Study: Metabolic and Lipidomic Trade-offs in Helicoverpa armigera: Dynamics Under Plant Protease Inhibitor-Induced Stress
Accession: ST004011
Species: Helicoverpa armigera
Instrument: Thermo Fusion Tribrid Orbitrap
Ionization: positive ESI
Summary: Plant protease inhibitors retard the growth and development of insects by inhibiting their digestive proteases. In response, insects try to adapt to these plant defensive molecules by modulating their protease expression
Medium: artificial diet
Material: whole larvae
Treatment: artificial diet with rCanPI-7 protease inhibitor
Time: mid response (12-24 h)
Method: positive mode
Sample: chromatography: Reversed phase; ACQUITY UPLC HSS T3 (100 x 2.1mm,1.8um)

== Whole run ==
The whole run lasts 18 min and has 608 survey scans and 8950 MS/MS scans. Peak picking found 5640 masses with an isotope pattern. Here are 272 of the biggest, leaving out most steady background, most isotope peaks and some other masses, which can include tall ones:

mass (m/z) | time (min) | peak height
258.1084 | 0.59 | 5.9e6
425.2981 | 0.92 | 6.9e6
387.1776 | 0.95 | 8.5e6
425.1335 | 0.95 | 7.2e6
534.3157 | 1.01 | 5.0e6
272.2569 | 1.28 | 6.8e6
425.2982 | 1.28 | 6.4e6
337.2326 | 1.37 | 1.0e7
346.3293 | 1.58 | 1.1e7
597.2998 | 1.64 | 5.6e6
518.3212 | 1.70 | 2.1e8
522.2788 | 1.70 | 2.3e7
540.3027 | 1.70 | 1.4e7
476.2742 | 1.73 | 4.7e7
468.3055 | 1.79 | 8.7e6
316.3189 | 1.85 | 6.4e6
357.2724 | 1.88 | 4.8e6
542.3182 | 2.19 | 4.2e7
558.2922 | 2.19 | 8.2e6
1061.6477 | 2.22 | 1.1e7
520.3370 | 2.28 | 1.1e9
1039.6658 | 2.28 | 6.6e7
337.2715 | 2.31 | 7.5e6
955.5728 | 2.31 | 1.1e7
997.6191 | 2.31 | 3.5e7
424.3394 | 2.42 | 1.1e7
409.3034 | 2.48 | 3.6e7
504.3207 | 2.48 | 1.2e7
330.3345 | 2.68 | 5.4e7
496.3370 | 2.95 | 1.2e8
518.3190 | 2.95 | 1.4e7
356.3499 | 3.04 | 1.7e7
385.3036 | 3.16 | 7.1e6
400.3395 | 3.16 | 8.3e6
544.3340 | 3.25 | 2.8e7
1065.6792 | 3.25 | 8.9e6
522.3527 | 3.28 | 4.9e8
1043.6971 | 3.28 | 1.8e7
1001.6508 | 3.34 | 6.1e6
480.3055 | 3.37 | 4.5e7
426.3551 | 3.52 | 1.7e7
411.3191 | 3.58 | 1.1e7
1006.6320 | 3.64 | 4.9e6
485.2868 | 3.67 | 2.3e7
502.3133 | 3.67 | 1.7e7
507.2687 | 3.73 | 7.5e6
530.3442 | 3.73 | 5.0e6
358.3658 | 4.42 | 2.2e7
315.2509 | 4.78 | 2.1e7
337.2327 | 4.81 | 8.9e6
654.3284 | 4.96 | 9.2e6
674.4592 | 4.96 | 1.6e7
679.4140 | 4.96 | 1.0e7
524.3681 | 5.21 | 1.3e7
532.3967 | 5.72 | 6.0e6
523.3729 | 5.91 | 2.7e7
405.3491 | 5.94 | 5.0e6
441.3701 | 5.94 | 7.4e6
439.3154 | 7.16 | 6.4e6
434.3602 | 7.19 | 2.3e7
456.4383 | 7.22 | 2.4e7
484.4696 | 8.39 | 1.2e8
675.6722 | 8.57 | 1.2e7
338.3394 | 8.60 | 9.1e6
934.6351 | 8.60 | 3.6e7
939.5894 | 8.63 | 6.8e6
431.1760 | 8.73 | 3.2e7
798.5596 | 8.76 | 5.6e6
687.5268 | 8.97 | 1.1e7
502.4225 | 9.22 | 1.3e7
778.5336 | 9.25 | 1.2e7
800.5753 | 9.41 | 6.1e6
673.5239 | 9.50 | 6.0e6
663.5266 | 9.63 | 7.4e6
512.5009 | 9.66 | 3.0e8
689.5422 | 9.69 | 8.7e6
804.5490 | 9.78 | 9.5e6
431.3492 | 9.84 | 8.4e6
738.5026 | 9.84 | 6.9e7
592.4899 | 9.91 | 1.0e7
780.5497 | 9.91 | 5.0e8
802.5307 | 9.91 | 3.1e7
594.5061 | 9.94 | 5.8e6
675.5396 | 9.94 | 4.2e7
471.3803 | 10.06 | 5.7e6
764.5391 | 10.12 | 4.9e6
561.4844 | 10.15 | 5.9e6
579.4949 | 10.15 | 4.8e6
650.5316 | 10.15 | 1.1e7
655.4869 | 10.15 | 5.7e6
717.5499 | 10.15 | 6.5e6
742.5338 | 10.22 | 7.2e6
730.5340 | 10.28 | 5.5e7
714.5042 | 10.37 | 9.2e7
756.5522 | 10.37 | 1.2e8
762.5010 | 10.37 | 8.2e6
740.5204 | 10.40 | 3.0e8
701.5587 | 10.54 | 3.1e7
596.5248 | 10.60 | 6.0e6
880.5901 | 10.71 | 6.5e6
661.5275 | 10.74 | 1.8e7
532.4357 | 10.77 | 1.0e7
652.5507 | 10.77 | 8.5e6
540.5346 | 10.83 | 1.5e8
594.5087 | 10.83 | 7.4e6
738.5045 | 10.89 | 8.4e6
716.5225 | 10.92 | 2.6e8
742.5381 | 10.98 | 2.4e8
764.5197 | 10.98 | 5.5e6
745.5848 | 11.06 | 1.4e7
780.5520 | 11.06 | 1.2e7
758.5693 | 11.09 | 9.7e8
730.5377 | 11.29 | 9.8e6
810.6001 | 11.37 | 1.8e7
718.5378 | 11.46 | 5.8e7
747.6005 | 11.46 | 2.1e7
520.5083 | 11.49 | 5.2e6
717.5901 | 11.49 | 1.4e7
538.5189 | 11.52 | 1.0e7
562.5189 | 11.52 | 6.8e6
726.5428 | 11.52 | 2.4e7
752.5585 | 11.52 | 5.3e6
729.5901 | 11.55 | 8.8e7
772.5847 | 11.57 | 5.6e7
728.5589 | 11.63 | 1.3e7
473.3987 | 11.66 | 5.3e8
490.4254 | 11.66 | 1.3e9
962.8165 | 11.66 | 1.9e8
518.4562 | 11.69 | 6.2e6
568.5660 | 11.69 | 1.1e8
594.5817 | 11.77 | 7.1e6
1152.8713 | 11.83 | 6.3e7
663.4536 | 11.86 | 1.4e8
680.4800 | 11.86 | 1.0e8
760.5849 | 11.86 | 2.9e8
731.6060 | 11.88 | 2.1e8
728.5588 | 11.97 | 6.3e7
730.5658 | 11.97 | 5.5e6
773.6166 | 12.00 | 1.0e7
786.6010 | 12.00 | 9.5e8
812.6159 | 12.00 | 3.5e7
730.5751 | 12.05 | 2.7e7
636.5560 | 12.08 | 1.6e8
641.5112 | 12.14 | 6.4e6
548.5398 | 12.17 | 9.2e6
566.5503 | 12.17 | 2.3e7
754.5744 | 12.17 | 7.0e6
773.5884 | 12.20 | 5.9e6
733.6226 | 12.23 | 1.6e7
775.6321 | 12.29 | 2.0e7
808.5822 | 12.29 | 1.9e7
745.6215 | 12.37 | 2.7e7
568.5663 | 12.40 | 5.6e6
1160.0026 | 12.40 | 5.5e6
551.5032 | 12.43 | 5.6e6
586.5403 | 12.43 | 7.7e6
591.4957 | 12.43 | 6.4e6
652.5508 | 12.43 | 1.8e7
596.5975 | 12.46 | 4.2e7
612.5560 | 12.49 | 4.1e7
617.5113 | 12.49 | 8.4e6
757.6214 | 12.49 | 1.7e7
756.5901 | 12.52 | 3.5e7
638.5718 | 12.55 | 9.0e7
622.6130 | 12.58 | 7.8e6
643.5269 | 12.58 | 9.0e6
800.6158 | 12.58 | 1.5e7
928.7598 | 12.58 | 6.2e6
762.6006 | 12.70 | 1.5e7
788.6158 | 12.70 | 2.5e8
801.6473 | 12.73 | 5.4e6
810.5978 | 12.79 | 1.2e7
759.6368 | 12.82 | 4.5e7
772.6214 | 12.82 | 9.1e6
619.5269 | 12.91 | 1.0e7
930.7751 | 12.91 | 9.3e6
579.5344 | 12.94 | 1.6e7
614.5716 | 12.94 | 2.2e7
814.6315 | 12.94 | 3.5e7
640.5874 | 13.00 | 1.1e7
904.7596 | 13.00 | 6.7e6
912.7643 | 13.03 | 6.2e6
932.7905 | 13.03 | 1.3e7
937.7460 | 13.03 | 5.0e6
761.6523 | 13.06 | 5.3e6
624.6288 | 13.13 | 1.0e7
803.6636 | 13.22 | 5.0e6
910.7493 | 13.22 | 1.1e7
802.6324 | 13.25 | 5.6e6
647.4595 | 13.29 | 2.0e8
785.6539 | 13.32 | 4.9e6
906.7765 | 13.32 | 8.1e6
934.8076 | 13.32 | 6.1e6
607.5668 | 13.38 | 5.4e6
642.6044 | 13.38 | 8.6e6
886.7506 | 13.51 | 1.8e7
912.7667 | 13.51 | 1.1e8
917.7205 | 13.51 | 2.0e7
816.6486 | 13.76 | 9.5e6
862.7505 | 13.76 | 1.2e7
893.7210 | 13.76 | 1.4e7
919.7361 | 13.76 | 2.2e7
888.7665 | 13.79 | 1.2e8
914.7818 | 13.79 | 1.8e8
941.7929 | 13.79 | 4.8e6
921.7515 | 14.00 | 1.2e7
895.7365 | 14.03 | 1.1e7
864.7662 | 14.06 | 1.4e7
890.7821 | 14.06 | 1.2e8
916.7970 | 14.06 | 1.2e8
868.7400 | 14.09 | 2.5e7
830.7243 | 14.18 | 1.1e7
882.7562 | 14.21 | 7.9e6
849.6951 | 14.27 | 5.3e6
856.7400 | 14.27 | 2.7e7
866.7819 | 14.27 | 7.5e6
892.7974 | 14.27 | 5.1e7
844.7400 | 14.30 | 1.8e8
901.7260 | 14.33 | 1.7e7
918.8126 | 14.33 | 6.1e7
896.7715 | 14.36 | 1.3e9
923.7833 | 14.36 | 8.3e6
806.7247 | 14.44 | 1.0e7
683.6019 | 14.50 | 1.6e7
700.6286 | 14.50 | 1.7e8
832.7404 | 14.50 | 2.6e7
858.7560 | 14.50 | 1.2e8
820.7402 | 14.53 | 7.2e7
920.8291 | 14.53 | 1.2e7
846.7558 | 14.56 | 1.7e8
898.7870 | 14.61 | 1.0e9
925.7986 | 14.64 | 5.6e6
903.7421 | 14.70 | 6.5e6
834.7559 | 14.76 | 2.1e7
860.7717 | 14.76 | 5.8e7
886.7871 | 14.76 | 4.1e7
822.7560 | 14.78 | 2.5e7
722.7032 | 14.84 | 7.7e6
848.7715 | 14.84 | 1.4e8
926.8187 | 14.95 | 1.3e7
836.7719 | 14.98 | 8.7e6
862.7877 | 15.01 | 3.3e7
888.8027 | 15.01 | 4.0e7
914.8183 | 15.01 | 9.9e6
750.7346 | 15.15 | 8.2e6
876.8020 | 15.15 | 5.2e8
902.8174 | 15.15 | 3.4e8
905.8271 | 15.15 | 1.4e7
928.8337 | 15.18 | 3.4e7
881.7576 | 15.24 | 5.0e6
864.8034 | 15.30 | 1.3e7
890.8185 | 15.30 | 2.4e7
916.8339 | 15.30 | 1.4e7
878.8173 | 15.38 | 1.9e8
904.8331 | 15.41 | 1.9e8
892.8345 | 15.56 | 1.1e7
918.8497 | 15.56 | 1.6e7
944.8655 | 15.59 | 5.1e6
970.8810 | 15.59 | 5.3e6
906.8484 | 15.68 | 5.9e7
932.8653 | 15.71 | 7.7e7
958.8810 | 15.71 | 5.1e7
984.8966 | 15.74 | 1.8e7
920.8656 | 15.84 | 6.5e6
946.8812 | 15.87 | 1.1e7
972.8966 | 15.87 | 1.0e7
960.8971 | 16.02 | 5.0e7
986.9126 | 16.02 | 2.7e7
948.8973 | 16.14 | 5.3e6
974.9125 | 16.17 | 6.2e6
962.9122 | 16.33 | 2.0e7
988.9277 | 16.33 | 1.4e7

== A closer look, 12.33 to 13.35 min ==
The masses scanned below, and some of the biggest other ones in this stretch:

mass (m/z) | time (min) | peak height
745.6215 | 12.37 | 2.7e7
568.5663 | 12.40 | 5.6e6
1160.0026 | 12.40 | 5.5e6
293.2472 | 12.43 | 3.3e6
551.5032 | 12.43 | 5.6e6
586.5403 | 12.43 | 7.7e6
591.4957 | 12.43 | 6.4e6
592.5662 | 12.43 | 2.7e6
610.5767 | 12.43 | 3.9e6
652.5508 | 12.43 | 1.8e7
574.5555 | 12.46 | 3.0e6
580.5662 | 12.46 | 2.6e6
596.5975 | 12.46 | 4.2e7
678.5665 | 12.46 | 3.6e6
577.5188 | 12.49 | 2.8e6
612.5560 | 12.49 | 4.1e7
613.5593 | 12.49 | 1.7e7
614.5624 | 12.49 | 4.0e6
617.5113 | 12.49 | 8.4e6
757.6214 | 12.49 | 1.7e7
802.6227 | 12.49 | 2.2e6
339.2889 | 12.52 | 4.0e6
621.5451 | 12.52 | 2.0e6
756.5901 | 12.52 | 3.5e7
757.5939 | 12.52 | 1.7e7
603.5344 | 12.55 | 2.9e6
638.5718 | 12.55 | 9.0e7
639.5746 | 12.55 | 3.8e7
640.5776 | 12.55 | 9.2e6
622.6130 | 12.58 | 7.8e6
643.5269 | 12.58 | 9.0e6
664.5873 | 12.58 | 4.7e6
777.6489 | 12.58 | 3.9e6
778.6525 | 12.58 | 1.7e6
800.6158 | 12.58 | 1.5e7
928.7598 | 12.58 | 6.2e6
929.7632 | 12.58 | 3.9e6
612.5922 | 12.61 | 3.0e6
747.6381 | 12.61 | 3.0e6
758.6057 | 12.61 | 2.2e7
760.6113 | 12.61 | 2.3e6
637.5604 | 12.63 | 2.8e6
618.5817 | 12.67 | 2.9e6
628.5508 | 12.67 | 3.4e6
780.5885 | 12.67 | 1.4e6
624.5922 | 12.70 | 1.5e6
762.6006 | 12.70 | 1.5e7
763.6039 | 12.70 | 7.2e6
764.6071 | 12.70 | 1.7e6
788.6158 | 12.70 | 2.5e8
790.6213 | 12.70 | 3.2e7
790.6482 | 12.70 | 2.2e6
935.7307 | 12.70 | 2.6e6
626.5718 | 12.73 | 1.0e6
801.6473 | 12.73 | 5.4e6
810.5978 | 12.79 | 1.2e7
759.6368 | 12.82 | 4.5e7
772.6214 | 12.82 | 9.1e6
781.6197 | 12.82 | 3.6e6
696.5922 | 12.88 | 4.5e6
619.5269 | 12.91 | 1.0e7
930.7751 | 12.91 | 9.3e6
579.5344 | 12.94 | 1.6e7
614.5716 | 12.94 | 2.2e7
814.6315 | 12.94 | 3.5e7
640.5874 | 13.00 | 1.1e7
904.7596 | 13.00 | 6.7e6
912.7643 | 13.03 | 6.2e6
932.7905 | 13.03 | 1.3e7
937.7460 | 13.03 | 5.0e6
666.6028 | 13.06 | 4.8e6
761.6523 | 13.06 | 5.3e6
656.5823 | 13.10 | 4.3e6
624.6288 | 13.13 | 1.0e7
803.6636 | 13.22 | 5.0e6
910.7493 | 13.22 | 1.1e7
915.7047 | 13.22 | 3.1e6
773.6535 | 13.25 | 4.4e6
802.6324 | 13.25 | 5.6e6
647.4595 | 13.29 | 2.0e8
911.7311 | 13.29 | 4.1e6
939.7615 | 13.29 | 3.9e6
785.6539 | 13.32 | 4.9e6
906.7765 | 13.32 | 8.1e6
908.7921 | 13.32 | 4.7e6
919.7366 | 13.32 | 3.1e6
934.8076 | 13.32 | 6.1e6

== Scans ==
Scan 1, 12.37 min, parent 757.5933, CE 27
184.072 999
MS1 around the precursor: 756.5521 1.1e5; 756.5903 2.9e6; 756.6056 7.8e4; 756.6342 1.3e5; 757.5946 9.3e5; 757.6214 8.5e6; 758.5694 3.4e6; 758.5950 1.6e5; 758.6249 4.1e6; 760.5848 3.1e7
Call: The ion is C43H83NO7P+. Confidence 0.94. Class: Glycerophospholipids. The selected precursor is its M+1 isotope peak. The spectrum may be mixed.

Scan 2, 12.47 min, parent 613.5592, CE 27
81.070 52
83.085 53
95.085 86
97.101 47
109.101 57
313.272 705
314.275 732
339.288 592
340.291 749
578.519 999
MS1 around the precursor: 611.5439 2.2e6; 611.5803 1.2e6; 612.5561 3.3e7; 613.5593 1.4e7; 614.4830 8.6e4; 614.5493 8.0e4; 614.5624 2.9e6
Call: Mass differences fit H2O + NH3 to 578.519. Best ion formula, uncertain: C37H74NO5+.

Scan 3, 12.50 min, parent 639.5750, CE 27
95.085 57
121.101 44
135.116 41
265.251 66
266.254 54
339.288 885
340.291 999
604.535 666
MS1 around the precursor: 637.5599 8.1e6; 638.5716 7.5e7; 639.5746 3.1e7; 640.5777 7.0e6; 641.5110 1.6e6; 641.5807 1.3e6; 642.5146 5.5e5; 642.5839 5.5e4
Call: Mass differences fit H2O + NH3 to 604.535. The ion is C39H76NO5+. Confidence 0.98. Class: Glycerolipids. The selected precursor is its M+1 isotope peak.

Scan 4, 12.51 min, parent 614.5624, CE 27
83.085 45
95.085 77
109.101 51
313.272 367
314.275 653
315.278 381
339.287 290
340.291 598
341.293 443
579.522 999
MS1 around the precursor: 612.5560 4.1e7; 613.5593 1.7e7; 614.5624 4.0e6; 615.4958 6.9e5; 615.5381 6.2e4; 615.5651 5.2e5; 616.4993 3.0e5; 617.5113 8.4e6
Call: Mass differences fit H2O + NH3 to 579.522. Best ion formula, uncertain: C37H74NO5+. The selected precursor is its M+2 isotope peak. Confidence 0.81.

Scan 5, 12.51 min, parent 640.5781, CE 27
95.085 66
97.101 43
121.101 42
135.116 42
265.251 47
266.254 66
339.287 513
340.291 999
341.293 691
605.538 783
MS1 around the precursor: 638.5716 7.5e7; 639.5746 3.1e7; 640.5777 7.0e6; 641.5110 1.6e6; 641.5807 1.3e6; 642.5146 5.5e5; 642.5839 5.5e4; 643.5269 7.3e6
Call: Mass differences fit H2O + NH3 to 605.538. Fragments: 339.287 C21H39O3+, 265.251 C18H33O+, 95.085 C7H11+. The ion is C39H78NO5+.

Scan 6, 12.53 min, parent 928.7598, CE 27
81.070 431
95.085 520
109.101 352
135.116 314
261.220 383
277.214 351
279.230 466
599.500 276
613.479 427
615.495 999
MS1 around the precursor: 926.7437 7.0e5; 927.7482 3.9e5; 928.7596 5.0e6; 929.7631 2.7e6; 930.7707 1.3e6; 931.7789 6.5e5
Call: Ion C57H102NO8+, likely [M+NH4]+ of C57H98O8; structure open. Confidence 0.87.

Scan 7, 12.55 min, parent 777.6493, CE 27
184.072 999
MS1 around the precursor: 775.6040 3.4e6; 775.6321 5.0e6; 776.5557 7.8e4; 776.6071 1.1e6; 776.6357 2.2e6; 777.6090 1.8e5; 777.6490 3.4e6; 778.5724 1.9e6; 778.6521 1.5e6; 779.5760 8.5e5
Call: A weak lead: PC O-35:1, C43H86NO7P, [M+NH4]+. A better scan would help confirm this. Confidence 0.67.

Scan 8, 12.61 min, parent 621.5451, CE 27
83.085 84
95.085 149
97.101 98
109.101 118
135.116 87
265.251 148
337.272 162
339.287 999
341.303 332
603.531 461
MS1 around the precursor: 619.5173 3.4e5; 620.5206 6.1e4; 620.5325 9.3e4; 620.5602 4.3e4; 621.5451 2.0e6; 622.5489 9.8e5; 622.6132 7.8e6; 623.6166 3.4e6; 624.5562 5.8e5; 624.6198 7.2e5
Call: Mass differences fit H2O to 603.531. Best ion formula, uncertain: C39H73O5+.

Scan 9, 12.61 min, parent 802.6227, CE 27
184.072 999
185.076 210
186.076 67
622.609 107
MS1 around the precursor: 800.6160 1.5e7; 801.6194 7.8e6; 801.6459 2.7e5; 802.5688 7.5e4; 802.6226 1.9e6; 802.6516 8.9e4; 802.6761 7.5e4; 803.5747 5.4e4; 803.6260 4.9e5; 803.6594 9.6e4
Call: Best ion formula, uncertain: C45H87NO8P+.

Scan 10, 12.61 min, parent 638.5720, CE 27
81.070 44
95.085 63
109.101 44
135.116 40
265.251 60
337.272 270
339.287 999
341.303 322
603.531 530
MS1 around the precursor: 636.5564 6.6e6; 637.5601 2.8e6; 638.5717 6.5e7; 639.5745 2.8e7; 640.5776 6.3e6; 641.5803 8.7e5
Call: Elutes with scan 8, and the two masses fit one molecule, C39H72O5, as [M+H]+ there and [M+NH4]+ here. The ion is then C39H76NO5+.

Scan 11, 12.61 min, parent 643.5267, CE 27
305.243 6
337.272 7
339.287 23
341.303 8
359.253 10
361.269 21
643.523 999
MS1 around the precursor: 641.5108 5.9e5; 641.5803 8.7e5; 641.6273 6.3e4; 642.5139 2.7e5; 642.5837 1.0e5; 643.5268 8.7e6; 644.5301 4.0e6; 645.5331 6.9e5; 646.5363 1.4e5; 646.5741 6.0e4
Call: Comes out with scan 8, and the two masses fit one molecule, C39H72O5, as [M+H]+ there and [M+Na]+ here. That would make the ion C39H72NaO5+.

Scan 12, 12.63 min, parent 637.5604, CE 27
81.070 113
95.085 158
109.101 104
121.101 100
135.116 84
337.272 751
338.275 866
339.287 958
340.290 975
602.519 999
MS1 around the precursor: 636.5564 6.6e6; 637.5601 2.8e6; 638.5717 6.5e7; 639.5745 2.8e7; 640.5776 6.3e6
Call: Mass differences fit H2O + NH3 to 602.519. Best ion formula, uncertain: C39H74NO5+.

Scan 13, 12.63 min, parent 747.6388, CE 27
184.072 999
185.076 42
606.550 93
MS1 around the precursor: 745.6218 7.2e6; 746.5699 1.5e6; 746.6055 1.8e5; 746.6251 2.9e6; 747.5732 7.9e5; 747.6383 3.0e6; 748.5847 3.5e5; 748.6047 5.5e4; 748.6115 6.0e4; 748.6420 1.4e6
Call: Ion C42H88N2O6P+, likely [M+H]+ of C42H87N2O6P; structure open. Confidence 0.89. Class: Sphingolipids. A better scan would help confirm this.

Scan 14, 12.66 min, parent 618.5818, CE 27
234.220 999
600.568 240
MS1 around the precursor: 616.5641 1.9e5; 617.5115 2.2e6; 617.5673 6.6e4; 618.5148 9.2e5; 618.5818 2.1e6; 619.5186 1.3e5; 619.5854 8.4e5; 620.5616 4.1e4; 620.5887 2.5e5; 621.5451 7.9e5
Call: Mass differences fit H2O to 600.568. A weak lead: Cer 40:3;O2, C40H75NO3, [M+H]+. Confidence 0.60.

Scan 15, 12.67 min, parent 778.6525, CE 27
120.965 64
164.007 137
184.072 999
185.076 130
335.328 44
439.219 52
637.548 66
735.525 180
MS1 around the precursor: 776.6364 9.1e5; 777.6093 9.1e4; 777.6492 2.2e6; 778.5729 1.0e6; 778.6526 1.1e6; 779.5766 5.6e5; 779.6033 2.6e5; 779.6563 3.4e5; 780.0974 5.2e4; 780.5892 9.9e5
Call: A weak lead: PC O-35:1, C43H86NO7P, [M+NH4]+. The selected precursor is its M+1 isotope peak. Confidence 0.65.

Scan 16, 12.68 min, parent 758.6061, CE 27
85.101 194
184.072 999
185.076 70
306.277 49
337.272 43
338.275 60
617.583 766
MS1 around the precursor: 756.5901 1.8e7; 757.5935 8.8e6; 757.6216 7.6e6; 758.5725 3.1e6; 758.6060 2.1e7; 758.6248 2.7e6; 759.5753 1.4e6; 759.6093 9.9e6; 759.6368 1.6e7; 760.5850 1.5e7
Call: The ion is C43H85NO7P+. Confidence 0.99. Class: Glycerophospholipids.

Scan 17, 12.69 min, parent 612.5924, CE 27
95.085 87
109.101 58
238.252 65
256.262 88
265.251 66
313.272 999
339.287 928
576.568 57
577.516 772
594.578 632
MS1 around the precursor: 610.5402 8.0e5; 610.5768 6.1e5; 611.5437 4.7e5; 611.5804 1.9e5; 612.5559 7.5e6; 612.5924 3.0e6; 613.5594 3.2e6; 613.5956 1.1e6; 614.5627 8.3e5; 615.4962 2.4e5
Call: Mass differences fit H2O to 594.578. Assigned product ions: 594.578 C38H76NO3+, 313.272 C19H37O3+, 256.262 C16H34NO+. The ion is C38H78NO4+. Much of the strong signal is not assigned to this ion. The spectrum may be mixed.

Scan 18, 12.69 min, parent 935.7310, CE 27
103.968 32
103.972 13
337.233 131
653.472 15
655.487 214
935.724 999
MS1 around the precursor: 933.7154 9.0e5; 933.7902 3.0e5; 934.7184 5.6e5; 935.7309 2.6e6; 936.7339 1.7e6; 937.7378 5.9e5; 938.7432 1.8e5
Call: Best ion formula, uncertain: C57H100NaO8+.

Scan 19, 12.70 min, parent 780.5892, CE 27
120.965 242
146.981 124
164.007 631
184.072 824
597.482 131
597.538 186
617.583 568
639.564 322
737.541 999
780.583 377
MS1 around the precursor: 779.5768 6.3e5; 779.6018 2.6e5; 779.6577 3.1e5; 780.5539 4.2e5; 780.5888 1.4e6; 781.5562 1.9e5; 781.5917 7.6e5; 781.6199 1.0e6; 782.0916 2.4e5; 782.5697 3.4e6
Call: The ion is C43H84NNaO7P+. Confidence 0.97. Class: Glycerophospholipids. Another ion of the same compound would help confirm this.

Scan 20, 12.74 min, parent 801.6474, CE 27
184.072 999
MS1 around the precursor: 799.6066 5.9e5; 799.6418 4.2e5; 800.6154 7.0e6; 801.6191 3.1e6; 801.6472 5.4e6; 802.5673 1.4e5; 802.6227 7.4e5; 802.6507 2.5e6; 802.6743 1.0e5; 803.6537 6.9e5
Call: Best ion formula, uncertain: C45H90N2O7P+. Another ion of the same compound would help confirm this. Confidence 0.62.

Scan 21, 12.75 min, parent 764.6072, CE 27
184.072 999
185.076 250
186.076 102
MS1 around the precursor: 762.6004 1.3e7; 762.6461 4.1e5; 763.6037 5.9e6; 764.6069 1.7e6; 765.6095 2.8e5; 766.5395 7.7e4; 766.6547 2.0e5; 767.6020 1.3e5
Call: Likely the lipid PC 34:0 (C42H84NO8P, [M+H]+). The selected precursor is its M+2 isotope peak. Confidence 0.86.

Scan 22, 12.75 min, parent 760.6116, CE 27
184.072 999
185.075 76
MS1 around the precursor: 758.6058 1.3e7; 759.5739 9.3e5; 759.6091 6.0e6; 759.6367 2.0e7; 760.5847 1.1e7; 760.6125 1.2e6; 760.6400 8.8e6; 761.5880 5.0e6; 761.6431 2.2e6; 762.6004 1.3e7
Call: Likely the lipid PE O-38:2 (C43H84NO7P, [M+H]+). The selected precursor is its M+2 isotope peak. Confidence 0.82. The spectrum may be mixed.

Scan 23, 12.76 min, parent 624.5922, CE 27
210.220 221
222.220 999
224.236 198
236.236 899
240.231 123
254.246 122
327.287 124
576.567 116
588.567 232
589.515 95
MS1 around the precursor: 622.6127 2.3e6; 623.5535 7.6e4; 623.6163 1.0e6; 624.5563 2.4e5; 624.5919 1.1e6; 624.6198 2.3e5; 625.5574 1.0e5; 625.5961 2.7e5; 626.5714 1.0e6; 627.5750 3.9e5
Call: Mass differences fit 2 H2O to 588.567. Fragments: 588.567 C39H74NO2+, 236.236 C16H30N+, 222.220 C15H28N+, 210.220 C14H28N+. Likely the lipid Cer 39:1;O3 (C39H77NO4, [M+H]+). Confidence 0.86.

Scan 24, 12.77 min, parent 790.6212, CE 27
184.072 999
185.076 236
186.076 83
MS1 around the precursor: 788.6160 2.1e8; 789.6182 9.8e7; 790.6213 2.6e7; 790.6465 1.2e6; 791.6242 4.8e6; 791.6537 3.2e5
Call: A weak lead: PC 36:1, C44H86NO8P, [M+H]+. The selected precursor is its M+2 isotope peak. Confidence 0.64.

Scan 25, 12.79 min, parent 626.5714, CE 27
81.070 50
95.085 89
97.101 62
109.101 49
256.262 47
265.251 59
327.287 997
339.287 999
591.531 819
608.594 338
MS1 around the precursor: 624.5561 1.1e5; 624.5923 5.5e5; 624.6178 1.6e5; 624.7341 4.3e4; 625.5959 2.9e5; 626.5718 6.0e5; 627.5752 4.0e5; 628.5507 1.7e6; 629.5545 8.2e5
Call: Ion C38H76NO5+, likely [M+NH4]+ of C38H72O5; structure open. Confidence 0.97. Class: Glycerolipids.

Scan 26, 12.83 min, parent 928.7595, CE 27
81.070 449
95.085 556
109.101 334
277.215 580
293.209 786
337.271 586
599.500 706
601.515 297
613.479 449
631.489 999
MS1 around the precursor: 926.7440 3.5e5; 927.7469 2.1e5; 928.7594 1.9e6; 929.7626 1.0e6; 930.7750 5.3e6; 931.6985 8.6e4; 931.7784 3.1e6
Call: Best ion formula, uncertain: C57H102NO8+.

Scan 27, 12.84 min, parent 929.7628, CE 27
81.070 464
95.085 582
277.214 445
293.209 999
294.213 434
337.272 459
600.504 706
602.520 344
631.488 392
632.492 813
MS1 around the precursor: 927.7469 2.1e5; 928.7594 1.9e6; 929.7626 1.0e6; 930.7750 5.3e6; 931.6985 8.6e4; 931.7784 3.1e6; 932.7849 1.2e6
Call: The ion is C57H102NO8+. Confidence 0.94. Class: Glycerolipids. The selected precursor is its M+1 isotope peak.

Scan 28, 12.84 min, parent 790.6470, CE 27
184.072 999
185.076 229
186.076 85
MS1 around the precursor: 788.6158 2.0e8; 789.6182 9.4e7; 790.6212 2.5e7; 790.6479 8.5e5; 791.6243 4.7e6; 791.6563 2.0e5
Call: Likely the lipid PC O-36:2 (C44H86NO7P, [M+NH4]+). The selected precursor is its M+1 isotope peak. Confidence 0.73. The spectrum may be mixed.

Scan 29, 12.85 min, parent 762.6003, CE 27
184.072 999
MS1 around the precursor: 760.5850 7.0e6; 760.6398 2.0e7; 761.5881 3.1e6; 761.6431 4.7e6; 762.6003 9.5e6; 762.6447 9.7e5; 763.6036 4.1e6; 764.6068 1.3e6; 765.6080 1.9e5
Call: Ion C42H85NO8P+, likely [M+H]+ of C42H84NO8P; structure open. Confidence 1.00. Class: Glycerophospholipids.

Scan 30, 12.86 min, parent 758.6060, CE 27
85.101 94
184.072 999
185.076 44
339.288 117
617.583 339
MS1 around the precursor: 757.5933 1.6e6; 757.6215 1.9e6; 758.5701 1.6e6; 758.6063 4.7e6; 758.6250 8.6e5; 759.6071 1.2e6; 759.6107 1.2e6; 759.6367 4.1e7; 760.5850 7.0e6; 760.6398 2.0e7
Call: Mass differences fit C2H8NO4P to 617.583. The ion is C43H85NO7P+. Confidence 0.97. Class: Glycerophospholipids. A better scan would help confirm this.

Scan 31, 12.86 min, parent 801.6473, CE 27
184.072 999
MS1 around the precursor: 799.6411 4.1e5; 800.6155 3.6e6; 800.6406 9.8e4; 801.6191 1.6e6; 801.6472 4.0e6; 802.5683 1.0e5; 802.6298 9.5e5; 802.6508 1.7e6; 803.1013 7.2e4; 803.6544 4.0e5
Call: Best ion formula, uncertain: C45H90N2O7P+. Another ion of the same compound would help confirm this. Confidence 0.55.

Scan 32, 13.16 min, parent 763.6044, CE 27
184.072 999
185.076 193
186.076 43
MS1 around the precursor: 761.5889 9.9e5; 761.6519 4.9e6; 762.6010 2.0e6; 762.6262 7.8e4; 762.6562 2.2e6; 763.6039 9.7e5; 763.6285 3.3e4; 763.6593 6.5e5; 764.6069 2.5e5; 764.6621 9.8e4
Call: Best ion formula, uncertain: C43H85N2NaO5P+. Another ion of the same compound would help confirm this. Confidence 0.54.

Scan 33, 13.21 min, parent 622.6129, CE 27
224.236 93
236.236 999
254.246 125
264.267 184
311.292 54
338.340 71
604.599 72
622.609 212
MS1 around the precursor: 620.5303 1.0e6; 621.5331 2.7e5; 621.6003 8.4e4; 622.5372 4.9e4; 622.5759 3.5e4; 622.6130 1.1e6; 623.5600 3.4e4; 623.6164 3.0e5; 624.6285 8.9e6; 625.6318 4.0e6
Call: Fragments: 264.267 C18H34N+, 254.246 C16H32NO+, 236.236 C16H30N+, 224.236 C15H30N+. Likely the lipid Cer 40:1;O2 (C40H79NO3, [M+H]+). Confidence 0.73.

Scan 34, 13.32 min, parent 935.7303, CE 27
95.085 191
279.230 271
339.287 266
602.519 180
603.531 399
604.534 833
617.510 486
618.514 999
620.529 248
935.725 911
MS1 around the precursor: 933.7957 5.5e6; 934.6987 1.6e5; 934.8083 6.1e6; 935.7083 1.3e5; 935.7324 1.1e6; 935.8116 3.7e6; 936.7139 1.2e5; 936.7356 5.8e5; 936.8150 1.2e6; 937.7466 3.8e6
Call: Best ion formula, uncertain: C57H100NaO8+. The spectrum may be mixed.

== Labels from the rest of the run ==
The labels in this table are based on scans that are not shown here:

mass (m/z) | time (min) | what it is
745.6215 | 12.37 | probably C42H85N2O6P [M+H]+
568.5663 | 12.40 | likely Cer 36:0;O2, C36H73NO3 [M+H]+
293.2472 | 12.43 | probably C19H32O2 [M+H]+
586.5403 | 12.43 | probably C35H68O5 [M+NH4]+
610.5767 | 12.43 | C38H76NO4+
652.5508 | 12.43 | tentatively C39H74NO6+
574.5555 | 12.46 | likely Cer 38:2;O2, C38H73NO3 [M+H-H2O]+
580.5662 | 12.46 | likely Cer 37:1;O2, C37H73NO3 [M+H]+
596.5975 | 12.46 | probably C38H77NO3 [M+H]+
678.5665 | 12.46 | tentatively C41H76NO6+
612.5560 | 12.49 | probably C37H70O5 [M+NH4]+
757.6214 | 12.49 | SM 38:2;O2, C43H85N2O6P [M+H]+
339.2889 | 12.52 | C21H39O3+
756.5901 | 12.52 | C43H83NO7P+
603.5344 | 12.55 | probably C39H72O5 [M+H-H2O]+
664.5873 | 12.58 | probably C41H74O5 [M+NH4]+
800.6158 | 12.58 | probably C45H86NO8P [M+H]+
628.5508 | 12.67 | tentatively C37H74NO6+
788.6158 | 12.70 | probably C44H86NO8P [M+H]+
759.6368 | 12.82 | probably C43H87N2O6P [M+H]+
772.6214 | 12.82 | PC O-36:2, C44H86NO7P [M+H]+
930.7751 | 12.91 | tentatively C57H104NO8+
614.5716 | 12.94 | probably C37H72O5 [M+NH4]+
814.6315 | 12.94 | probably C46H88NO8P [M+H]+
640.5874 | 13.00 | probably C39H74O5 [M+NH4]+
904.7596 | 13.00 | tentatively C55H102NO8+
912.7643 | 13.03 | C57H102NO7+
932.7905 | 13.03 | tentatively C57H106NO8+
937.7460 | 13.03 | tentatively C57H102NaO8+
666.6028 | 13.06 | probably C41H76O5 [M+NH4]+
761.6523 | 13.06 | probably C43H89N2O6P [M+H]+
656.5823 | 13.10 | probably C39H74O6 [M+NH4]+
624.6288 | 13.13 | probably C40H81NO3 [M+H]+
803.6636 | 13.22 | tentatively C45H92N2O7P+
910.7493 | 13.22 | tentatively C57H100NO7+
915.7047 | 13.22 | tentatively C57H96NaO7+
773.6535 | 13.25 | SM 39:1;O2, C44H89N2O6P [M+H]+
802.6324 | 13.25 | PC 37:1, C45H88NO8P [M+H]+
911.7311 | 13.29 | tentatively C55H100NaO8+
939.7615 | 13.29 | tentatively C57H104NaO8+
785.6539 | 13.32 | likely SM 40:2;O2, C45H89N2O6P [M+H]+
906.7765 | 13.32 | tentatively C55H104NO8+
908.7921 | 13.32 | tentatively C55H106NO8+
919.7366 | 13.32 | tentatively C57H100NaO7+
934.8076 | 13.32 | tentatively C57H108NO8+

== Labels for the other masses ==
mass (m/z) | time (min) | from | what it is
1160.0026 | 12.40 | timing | probably [2M+Na]+ of the molecule that gives 586.5403 (C35H68O5)
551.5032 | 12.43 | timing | probably [M+H-H2O]+ of the molecule that gives 586.5403 (C35H68O5)
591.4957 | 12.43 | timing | probably [M+Na]+ of the molecule that gives 586.5403 (C35H68O5)
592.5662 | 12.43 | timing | probably [M+H]+ of the molecule that gives 574.5555 (likely Cer 38:2;O2)
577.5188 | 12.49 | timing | probably [M+H-H2O]+ of the molecule that gives 612.5560 (C37H70O5)
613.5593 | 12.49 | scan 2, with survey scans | probably an isotope peak of 612.5560
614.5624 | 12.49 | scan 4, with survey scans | probably an isotope peak of 612.5560
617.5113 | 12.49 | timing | probably [M+Na]+ of the molecule that gives 612.5560 (C37H70O5)
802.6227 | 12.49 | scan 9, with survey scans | probably an isotope peak of 800.6158
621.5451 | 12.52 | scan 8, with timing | probably [M+H]+ of the molecule that gives 643.5269 (C39H72O5)
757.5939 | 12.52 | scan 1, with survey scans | probably an isotope peak of 756.5901
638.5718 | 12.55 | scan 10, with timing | probably [M+NH4]+ of the molecule that gives 643.5269 (C39H72O5)
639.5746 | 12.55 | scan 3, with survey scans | probably an isotope peak of 638.5718
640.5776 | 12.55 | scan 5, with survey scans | probably an isotope peak of 638.5718, and not the ion that its scan alone suggests
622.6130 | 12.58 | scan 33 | likely Cer 40:1;O2, C40H79NO3 [M+H]+
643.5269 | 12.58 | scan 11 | probably C39H72O5 [M+Na]+
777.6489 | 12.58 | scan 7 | tentatively PC O-35:1, C43H86NO7P [M+NH4]+
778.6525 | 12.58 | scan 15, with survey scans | probably an isotope peak of 777.6489
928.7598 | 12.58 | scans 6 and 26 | probably C57H98O8 [M+NH4]+
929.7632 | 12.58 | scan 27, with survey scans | probably an isotope peak of 928.7598
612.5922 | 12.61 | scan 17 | probably C38H78NO4+ (the spectrum may be mixed)
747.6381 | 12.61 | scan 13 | probably C42H87N2O6P [M+H]+
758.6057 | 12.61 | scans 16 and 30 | C43H85NO7P+
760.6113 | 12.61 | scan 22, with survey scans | probably an isotope peak of 758.6057
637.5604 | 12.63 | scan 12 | perhaps an isotope peak of C39H74NO5+
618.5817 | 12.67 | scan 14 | tentatively Cer 40:3;O2, C40H75NO3 [M+H]+
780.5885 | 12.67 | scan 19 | probably C43H84NNaO7P+
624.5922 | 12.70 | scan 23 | likely Cer 39:1;O3, C39H77NO4 [M+H]+
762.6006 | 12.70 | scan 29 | probably C42H84NO8P [M+H]+
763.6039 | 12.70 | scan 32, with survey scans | probably an isotope peak of 762.6006, and not the ion that its scan alone suggests
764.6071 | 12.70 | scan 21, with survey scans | probably an isotope peak of 762.6006
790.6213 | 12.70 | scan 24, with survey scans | probably an isotope peak of 788.6158
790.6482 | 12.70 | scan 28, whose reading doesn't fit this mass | unassigned
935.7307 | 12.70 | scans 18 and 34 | tentatively C57H100NaO8+
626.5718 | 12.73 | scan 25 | probably C38H72O5 [M+NH4]+
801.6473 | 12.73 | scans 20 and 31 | tentatively C45H90N2O7P+
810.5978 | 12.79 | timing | probably [M+Na]+ of the molecule that gives 788.6158 (C44H86NO8P)
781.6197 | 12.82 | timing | probably [M+Na]+ of the molecule that gives 759.6368 (C43H87N2O6P)
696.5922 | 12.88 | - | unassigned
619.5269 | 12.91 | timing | probably [M+Na]+ of the molecule that gives 614.5716 (C37H72O5)
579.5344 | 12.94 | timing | probably [M+H-H2O]+ of the molecule that gives 614.5716 (C37H72O5)
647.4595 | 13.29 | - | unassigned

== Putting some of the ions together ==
- At 12.43 min, 4 masses probably come from one molecule, C35H68O5: 586.5403 [M+NH4]+, 591.4957 [M+Na]+, 551.5032 [M+H-H2O]+ and 1160.0026 [2M+Na]+.
- At 12.46 min, 2 masses probably come from one molecule, likely Cer 38:2;O2 (C38H73NO3): 574.5555 [M+H-H2O]+ and 592.5662 [M+H]+.
- At 12.49 min, 3 masses probably come from one molecule, C37H70O5: 612.5560 [M+NH4]+, 617.5113 [M+Na]+ and 577.5188 [M+H-H2O]+.
- At 12.58 min, 3 masses probably come from one molecule, C39H72O5: 643.5269 [M+Na]+, 621.5451 [M+H]+ and 638.5718 [M+NH4]+.
- At 12.70 min, 2 masses probably come from one molecule, C44H86NO8P: 788.6158 [M+H]+ and 810.5978 [M+Na]+.
- At 12.82 min, 2 masses probably come from one molecule, C43H87N2O6P: 759.6368 [M+H]+ and 781.6197 [M+Na]+.
- At 12.94 min, 3 masses probably come from one molecule, C37H72O5: 614.5716 [M+NH4]+, 619.5269 [M+Na]+ and 579.5344 [M+H-H2O]+.